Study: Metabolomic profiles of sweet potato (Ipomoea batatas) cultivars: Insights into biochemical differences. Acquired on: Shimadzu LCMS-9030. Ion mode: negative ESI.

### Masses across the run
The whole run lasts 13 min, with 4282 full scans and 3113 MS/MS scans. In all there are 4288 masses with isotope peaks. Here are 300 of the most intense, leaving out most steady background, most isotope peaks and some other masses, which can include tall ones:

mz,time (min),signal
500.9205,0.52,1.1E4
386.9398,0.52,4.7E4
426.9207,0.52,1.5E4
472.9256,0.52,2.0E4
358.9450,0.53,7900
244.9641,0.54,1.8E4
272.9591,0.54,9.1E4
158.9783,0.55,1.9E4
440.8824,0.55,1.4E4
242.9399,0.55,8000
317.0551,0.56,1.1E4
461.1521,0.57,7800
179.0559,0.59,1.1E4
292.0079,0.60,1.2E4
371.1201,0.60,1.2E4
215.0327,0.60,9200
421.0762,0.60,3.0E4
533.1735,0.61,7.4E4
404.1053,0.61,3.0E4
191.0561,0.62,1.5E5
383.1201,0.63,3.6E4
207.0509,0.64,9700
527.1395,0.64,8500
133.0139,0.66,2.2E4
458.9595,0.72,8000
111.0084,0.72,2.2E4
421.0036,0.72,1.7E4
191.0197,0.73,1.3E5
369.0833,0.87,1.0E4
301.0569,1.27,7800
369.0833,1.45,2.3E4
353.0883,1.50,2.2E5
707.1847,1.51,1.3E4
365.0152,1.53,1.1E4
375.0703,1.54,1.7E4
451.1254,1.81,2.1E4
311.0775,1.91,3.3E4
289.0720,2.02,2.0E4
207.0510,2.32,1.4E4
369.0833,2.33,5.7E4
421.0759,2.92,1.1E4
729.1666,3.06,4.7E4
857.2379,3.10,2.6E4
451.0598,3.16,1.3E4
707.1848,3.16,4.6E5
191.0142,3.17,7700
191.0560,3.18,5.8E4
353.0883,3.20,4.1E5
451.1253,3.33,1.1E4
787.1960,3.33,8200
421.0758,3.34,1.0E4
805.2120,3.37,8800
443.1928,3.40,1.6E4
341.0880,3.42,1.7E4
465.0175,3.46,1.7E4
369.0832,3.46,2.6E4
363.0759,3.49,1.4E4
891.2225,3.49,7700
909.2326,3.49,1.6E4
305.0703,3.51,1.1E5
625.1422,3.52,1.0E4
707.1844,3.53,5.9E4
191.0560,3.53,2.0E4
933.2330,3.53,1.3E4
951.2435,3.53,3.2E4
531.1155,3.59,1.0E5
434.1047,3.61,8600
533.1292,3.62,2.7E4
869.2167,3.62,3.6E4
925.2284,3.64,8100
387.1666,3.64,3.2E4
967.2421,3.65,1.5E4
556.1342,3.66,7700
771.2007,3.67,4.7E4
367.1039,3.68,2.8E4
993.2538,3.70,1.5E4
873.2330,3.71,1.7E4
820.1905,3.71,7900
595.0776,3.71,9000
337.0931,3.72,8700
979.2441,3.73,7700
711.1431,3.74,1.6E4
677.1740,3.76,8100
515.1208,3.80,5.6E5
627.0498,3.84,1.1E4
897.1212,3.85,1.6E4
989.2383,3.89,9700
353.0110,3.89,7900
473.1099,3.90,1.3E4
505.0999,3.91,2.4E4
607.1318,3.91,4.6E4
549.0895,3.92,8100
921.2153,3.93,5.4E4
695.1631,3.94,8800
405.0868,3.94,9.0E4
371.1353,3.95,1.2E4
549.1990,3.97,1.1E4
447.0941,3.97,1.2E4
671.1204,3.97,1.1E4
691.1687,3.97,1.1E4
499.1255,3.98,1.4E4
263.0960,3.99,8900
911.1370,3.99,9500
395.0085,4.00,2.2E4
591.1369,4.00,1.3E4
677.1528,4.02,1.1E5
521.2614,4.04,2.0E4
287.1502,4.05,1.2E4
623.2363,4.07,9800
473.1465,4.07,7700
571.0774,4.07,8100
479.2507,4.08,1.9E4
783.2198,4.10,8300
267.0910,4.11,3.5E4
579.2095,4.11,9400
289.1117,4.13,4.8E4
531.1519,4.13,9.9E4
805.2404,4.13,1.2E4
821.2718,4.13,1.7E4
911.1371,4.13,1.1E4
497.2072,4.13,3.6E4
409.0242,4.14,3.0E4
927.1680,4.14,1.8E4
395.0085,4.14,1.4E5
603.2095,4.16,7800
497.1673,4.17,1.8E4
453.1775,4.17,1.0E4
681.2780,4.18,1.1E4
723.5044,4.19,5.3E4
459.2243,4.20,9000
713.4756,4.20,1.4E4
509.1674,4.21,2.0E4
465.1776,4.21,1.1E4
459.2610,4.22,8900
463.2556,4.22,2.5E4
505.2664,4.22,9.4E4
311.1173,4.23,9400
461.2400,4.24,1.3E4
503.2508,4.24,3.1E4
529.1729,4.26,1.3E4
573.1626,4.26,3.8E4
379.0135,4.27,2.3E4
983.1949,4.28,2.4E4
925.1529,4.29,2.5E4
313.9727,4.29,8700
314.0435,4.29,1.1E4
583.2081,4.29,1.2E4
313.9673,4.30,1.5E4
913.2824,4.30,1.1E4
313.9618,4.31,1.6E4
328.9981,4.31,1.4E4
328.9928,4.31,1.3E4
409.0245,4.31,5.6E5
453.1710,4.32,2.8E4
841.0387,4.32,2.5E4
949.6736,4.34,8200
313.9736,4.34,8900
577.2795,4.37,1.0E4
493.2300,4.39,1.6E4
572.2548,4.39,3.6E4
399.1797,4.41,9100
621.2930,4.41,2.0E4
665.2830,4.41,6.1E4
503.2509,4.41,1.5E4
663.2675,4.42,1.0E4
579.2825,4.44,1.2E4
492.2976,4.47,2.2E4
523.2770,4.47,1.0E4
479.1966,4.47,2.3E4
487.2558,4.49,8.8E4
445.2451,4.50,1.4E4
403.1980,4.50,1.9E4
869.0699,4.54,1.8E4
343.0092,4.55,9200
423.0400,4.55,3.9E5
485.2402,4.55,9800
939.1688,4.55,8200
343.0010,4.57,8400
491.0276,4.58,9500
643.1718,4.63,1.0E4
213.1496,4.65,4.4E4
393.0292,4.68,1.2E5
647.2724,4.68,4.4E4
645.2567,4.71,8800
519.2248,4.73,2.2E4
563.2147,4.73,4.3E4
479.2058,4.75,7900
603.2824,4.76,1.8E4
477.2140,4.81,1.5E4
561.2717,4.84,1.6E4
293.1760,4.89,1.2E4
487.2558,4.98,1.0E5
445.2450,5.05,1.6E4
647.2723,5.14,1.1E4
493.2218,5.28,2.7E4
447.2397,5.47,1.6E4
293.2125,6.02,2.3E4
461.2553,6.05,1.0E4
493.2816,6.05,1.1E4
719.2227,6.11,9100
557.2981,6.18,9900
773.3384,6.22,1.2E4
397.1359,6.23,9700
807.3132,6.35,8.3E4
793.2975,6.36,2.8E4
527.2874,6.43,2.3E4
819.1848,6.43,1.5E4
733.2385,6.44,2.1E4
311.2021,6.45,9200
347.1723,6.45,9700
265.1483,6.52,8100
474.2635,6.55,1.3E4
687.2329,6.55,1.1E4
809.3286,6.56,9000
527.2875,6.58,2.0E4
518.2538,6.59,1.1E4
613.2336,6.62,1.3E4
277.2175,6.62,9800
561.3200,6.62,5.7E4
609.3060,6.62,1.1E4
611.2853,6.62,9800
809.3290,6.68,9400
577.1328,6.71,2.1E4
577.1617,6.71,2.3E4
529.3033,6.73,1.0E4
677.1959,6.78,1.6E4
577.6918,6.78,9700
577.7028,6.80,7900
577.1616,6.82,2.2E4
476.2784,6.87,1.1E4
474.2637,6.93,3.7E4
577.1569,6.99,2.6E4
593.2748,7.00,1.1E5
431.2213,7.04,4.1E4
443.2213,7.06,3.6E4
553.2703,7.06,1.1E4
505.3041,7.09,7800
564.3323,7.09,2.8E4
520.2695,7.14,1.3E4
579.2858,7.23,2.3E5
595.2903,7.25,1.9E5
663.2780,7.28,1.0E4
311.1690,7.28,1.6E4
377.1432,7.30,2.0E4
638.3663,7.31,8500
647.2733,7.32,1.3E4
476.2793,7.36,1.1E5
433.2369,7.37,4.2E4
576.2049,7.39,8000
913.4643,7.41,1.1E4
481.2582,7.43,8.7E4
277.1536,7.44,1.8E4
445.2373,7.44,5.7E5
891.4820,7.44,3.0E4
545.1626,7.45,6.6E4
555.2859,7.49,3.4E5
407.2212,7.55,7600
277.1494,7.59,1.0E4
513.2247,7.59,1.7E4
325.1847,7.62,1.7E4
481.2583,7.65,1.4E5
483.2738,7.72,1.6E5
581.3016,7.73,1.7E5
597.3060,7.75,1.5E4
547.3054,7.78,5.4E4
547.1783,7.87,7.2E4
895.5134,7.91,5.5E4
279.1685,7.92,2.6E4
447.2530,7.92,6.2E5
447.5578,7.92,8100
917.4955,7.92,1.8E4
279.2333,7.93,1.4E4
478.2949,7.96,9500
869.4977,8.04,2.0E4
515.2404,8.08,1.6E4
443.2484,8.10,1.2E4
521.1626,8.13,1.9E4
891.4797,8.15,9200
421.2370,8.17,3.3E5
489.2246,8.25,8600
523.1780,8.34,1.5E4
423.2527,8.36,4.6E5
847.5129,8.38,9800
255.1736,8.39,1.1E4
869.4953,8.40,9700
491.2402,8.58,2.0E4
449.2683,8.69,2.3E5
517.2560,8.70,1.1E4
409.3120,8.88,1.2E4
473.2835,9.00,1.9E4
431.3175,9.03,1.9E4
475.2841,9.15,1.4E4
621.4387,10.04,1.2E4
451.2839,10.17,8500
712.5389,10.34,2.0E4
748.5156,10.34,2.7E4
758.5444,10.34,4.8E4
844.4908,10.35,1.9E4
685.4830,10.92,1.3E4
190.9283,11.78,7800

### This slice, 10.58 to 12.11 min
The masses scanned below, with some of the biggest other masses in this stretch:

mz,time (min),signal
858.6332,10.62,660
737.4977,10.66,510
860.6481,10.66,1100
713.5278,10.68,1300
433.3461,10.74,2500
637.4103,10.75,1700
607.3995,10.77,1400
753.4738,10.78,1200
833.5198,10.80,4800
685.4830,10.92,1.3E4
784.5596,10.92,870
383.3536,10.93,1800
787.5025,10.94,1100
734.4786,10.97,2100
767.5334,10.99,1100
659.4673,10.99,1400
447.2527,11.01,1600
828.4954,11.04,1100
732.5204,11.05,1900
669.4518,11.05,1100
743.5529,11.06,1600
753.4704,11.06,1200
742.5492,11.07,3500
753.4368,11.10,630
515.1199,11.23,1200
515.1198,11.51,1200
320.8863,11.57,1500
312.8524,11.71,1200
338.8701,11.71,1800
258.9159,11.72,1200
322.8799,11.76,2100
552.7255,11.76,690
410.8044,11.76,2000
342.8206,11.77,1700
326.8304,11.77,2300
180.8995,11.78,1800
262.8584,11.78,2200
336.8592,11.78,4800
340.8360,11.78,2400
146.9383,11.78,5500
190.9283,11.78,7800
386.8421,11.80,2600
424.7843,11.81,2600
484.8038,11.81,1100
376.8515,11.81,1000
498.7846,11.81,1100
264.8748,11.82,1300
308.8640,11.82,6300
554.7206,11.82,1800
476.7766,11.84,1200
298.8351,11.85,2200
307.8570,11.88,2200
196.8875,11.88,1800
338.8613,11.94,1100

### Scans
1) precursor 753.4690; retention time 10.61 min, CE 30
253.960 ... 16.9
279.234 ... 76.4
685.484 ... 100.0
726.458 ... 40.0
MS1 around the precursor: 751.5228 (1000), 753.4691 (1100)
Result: Ion formula probably C39H71NaO10P-. Another ion of the same compound would help confirm this.

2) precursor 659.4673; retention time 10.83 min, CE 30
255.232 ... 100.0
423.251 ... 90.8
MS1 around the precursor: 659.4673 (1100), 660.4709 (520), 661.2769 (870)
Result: [M-H]- of C36H69O8P; a weak lead is CCCCCCC=CCCCCCCCC(=O)OC(COC(=O)CCCCCCCCCCCCCCC)COP(=O)(O)OC or something close to it. Confidence 0.54. Likely class: Glycerophospholipids.
Assigned peaks:
- 423.251 C20H40O7P-
- 255.232 C16H31O2-

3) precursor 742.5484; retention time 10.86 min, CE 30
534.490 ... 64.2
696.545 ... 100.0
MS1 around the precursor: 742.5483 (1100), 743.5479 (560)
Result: The ion is C41H76NO10-. A better scan would help confirm this.

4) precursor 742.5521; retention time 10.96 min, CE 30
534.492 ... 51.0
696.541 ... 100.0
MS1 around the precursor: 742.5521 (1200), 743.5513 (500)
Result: The ion is C41H76NO10-. Confidence 1.00. Likely class: Sphingolipids.
Assigned peaks:
- 696.541 C40H74NO8-

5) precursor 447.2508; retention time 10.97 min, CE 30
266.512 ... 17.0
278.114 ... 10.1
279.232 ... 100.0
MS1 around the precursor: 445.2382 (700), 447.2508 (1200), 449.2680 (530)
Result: C22H40O7P-; most likely C22H41O7P as [M-H]-. No structure assigned. Confidence 0.90. Likely class: Glycerophospholipids. A better scan would help confirm this.
Assigned peaks:
- 279.232 C18H31O2-
Ranked candidates for C22H41O7P [M-H]-:
- CCCCCC=CCC=CCCCCCCCC(=O)OCC(O)COP(=O)(O)OC: 49%
- CCCCCC=CCC=CCCCCCCCC(=O)OC(CO)COP(=O)(O)OC (in silico): 5%
- none of these: 46%

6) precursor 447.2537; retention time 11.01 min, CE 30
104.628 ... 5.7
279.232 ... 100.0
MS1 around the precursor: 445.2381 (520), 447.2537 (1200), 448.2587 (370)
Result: [M-H]- of C22H41O7P; a weak lead is CCCCCC=CCC=CCCCCCCCC(=O)OCC(O)COP(=O)(O)OC or something close to it. A better scan would help confirm this. Confidence 0.51.
Assigned peaks:
- 279.232 C18H31O2-

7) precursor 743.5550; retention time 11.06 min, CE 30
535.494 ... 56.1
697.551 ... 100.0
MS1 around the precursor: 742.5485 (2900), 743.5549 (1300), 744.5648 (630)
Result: The ion is C41H76NO10-. What was isolated is the M+1 isotope of that ion. Confidence 0.94.

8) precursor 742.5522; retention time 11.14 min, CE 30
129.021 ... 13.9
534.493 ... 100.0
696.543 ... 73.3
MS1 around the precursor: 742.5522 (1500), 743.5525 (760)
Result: The ion is C41H76NO10-. A better scan would help confirm this.

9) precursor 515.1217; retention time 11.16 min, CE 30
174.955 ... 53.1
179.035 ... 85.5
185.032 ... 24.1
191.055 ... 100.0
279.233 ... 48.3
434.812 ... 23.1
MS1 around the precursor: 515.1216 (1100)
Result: The ion is C25H23O12-. A better scan would help confirm this.

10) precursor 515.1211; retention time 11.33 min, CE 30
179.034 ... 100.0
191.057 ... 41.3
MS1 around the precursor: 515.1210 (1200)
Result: [M-H]- of C25H24O12; probably Isochlorogenic acid A, O=C(C=Cc1ccc(O)c(O)c1)OC1CC(O)(C(=O)O)CC(OC(=O)C=Cc2ccc(O)c(O)c2)C1O or a near isomer. A better scan would help confirm this. Confidence 0.84.
Assigned peaks:
- 179.034 C9H7O4-
Ranked candidates for C25H24O12 [M-H]-:
- Isochlorogenic acid A, O=C(C=Cc1ccc(O)c(O)c1)OC1CC(O)(C(=O)O)CC(OC(=O)C=Cc2ccc(O)c(O)c2)C1O: 30%
- Cynarin, O=C(C=Cc1ccc(O)c(O)c1)OC1CC(OC(=O)C=Cc2ccc(O)c(O)c2)(C(=O)O)CC(O)C1O: 16%
- 3,4-di-O-caffeoylquinic acid, O=C(C=Cc1ccc(O)c(O)c1)OC1CC(O)(C(=O)O)CC(O)C1OC(=O)C=Cc1ccc(O)c(O)c1: 9%
- O=C(C=Cc1ccc(O)c(O)c1)OC1CC(OC(=O)C=Cc2ccc(O)c(O)c2)C(O)C(O)(C(=O)O)C1: 6%
- 1,4-Dicaffeoylquinic acid, O=C(C=Cc1ccc(O)c(O)c1)OC1C(O)CC(OC(=O)C=Cc2ccc(O)c(O)c2)(C(=O)O)CC1O: 5%
- none of these: 34%

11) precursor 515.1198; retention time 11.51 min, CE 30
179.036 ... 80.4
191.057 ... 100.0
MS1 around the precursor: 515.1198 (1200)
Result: Isochlorogenic acid A, O=C(C=Cc1ccc(O)c(O)c1)OC1CC(O)(C(=O)O)CC(OC(=O)C=Cc2ccc(O)c(O)c2)C1O or a close isomer (C25H24O12, [M-H]-). Confidence 0.94.
Assigned peaks:
- 191.057 C7H11O6-
Ranked candidates for C25H24O12 [M-H]-:
- Isochlorogenic acid A, O=C(C=Cc1ccc(O)c(O)c1)OC1CC(O)(C(=O)O)CC(OC(=O)C=Cc2ccc(O)c(O)c2)C1O: 32%
- Cynarin, O=C(C=Cc1ccc(O)c(O)c1)OC1CC(OC(=O)C=Cc2ccc(O)c(O)c2)(C(=O)O)CC(O)C1O: 25%
- 3,4-di-O-caffeoylquinic acid, O=C(C=Cc1ccc(O)c(O)c1)OC1CC(O)(C(=O)O)CC(O)C1OC(=O)C=Cc1ccc(O)c(O)c1: 19%
- O=C(C=Cc1ccc(O)c(O)c1)OC1CC(OC(=O)C=Cc2ccc(O)c(O)c2)C(O)C(O)(C(=O)O)C1: 5%
- 1,4-Dicaffeoylquinic acid, O=C(C=Cc1ccc(O)c(O)c1)OC1C(O)CC(OC(=O)C=Cc2ccc(O)c(O)c2)(C(=O)O)CC1O: 5%
- none of these: 14%

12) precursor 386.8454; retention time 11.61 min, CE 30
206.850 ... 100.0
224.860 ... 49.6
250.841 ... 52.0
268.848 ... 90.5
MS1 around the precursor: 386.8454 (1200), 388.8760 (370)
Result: Likely inorganic or metal-containing ion. Confidence 0.80.

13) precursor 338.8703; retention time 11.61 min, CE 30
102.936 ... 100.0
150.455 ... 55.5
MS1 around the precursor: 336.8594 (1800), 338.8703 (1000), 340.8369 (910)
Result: Likely inorganic or metal-containing ion. A better scan would help confirm this. Confidence 0.76.

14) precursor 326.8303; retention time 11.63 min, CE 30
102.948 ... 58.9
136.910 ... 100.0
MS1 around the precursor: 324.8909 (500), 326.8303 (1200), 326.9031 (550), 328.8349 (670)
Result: Likely inorganic or metal-containing ion. A better scan would help confirm this. Confidence 0.77.

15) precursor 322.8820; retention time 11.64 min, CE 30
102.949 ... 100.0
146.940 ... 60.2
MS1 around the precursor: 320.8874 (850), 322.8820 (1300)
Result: Likely inorganic or metal-containing ion. Confidence 0.80.

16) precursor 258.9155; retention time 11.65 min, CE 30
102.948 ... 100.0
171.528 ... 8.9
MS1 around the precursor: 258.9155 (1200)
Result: Likely inorganic or metal-containing ion. A better scan would help confirm this. Confidence 0.78.

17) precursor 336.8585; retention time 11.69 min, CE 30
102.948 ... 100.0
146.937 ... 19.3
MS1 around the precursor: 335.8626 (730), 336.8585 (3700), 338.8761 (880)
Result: Likely inorganic or metal-containing ion. Confidence 0.80.

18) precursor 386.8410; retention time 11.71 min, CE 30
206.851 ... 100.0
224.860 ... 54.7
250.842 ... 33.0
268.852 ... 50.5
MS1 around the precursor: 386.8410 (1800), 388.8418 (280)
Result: Likely inorganic or metal-containing ion. Confidence 0.80.

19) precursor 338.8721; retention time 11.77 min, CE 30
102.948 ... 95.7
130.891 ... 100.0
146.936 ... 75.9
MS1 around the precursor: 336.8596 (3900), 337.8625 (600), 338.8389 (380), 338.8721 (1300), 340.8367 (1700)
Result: Likely inorganic or metal-containing ion. Confidence 0.80.

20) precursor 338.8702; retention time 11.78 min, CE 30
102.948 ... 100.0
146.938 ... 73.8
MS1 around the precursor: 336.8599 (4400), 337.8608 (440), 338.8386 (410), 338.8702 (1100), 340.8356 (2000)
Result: Likely inorganic or metal-containing ion. A better scan would help confirm this. Confidence 0.78.

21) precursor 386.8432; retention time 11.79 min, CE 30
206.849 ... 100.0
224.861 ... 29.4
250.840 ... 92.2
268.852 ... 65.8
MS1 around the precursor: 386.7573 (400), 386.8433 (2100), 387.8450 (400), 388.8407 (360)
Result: Likely inorganic or metal-containing ion. Confidence 0.80.

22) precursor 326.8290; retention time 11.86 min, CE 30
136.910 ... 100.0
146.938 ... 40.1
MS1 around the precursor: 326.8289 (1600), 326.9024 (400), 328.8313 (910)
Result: Likely inorganic or metal-containing ion. A better scan would help confirm this. Confidence 0.78.

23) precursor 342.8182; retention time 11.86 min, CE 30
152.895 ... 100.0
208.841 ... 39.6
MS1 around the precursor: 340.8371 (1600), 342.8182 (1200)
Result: Likely inorganic or metal-containing ion. A better scan would help confirm this. Confidence 0.78.

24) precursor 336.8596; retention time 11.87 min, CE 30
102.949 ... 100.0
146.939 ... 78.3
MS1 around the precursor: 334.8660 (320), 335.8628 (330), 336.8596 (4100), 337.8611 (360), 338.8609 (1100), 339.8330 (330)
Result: Likely inorganic or metal-containing ion. Confidence 0.80.

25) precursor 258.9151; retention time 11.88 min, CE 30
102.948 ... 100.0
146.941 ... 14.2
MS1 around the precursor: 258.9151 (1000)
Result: Likely inorganic or metal-containing ion. Confidence 0.80.

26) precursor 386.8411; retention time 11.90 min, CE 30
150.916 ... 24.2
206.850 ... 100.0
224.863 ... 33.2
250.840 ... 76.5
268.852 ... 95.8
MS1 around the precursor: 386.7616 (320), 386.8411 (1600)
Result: Likely inorganic or metal-containing ion. Confidence 0.80.

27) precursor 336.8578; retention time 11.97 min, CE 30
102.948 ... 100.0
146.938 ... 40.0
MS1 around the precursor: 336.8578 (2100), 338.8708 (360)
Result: Likely inorganic or metal-containing ion. Confidence 0.80.

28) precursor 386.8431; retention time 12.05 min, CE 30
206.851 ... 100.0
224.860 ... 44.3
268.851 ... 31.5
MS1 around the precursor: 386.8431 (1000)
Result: Likely inorganic or metal-containing ion. Confidence 0.80.

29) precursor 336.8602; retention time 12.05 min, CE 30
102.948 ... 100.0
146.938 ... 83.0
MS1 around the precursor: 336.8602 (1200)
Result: Likely inorganic or metal-containing ion. Confidence 0.80.

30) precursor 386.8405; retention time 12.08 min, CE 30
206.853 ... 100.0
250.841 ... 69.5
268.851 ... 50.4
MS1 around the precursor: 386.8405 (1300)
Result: Likely inorganic or metal-containing ion. Confidence 0.80.

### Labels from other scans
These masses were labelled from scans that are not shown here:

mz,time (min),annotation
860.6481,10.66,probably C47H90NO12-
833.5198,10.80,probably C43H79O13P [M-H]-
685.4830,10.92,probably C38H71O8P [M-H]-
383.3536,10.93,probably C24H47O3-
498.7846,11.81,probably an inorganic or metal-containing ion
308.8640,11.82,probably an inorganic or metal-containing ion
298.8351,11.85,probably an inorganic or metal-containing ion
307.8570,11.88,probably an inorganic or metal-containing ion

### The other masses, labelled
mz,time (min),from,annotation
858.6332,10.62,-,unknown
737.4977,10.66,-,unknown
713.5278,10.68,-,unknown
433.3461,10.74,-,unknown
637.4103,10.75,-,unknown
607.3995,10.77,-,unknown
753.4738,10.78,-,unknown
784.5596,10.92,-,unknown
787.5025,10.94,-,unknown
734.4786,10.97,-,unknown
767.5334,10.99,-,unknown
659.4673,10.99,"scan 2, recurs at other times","tentatively CCCCCCC=CCCCCCCCC(=O)OC(COC(=O)CCCCCCCCCCCCCCC)COP(=O)(O)OC or an isomer, C36H69O8P [M-H]- (perhaps background, or a peak's tail)"
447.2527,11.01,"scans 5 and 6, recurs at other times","tentatively CCCCCC=CCC=CCCCCCCCC(=O)OCC(O)COP(=O)(O)OC or an isomer, C22H41O7P [M-H]- (perhaps background, or a peak's tail)"
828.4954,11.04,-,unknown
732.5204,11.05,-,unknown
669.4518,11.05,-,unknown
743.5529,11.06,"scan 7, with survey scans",probably an isotope peak of 742.5492
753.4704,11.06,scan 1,tentatively C39H71NaO10P-
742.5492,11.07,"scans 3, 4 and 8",probably C41H76NO10-
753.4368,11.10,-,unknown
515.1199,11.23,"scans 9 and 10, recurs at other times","likely Isochlorogenic acid A or an isomer, C25H24O12 [M-H]- (perhaps background, or a peak's tail)"
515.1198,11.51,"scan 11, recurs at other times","Isochlorogenic acid A or an isomer, C25H24O12 [M-H]- (perhaps background, or a peak's tail)"
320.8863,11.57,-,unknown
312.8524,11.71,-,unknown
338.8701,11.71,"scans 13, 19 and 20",probably an inorganic or metal-containing ion
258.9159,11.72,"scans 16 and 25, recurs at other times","probably an inorganic or metal-containing ion (perhaps background, or a peak's tail)"
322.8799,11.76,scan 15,probably an inorganic or metal-containing ion
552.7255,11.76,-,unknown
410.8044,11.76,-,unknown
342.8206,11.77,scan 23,probably an inorganic or metal-containing ion
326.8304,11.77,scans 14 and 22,probably an inorganic or metal-containing ion
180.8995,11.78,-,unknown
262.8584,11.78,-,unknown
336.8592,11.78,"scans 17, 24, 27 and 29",probably an inorganic or metal-containing ion
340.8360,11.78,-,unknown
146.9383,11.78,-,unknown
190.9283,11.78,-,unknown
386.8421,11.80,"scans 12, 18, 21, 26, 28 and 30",probably an inorganic or metal-containing ion
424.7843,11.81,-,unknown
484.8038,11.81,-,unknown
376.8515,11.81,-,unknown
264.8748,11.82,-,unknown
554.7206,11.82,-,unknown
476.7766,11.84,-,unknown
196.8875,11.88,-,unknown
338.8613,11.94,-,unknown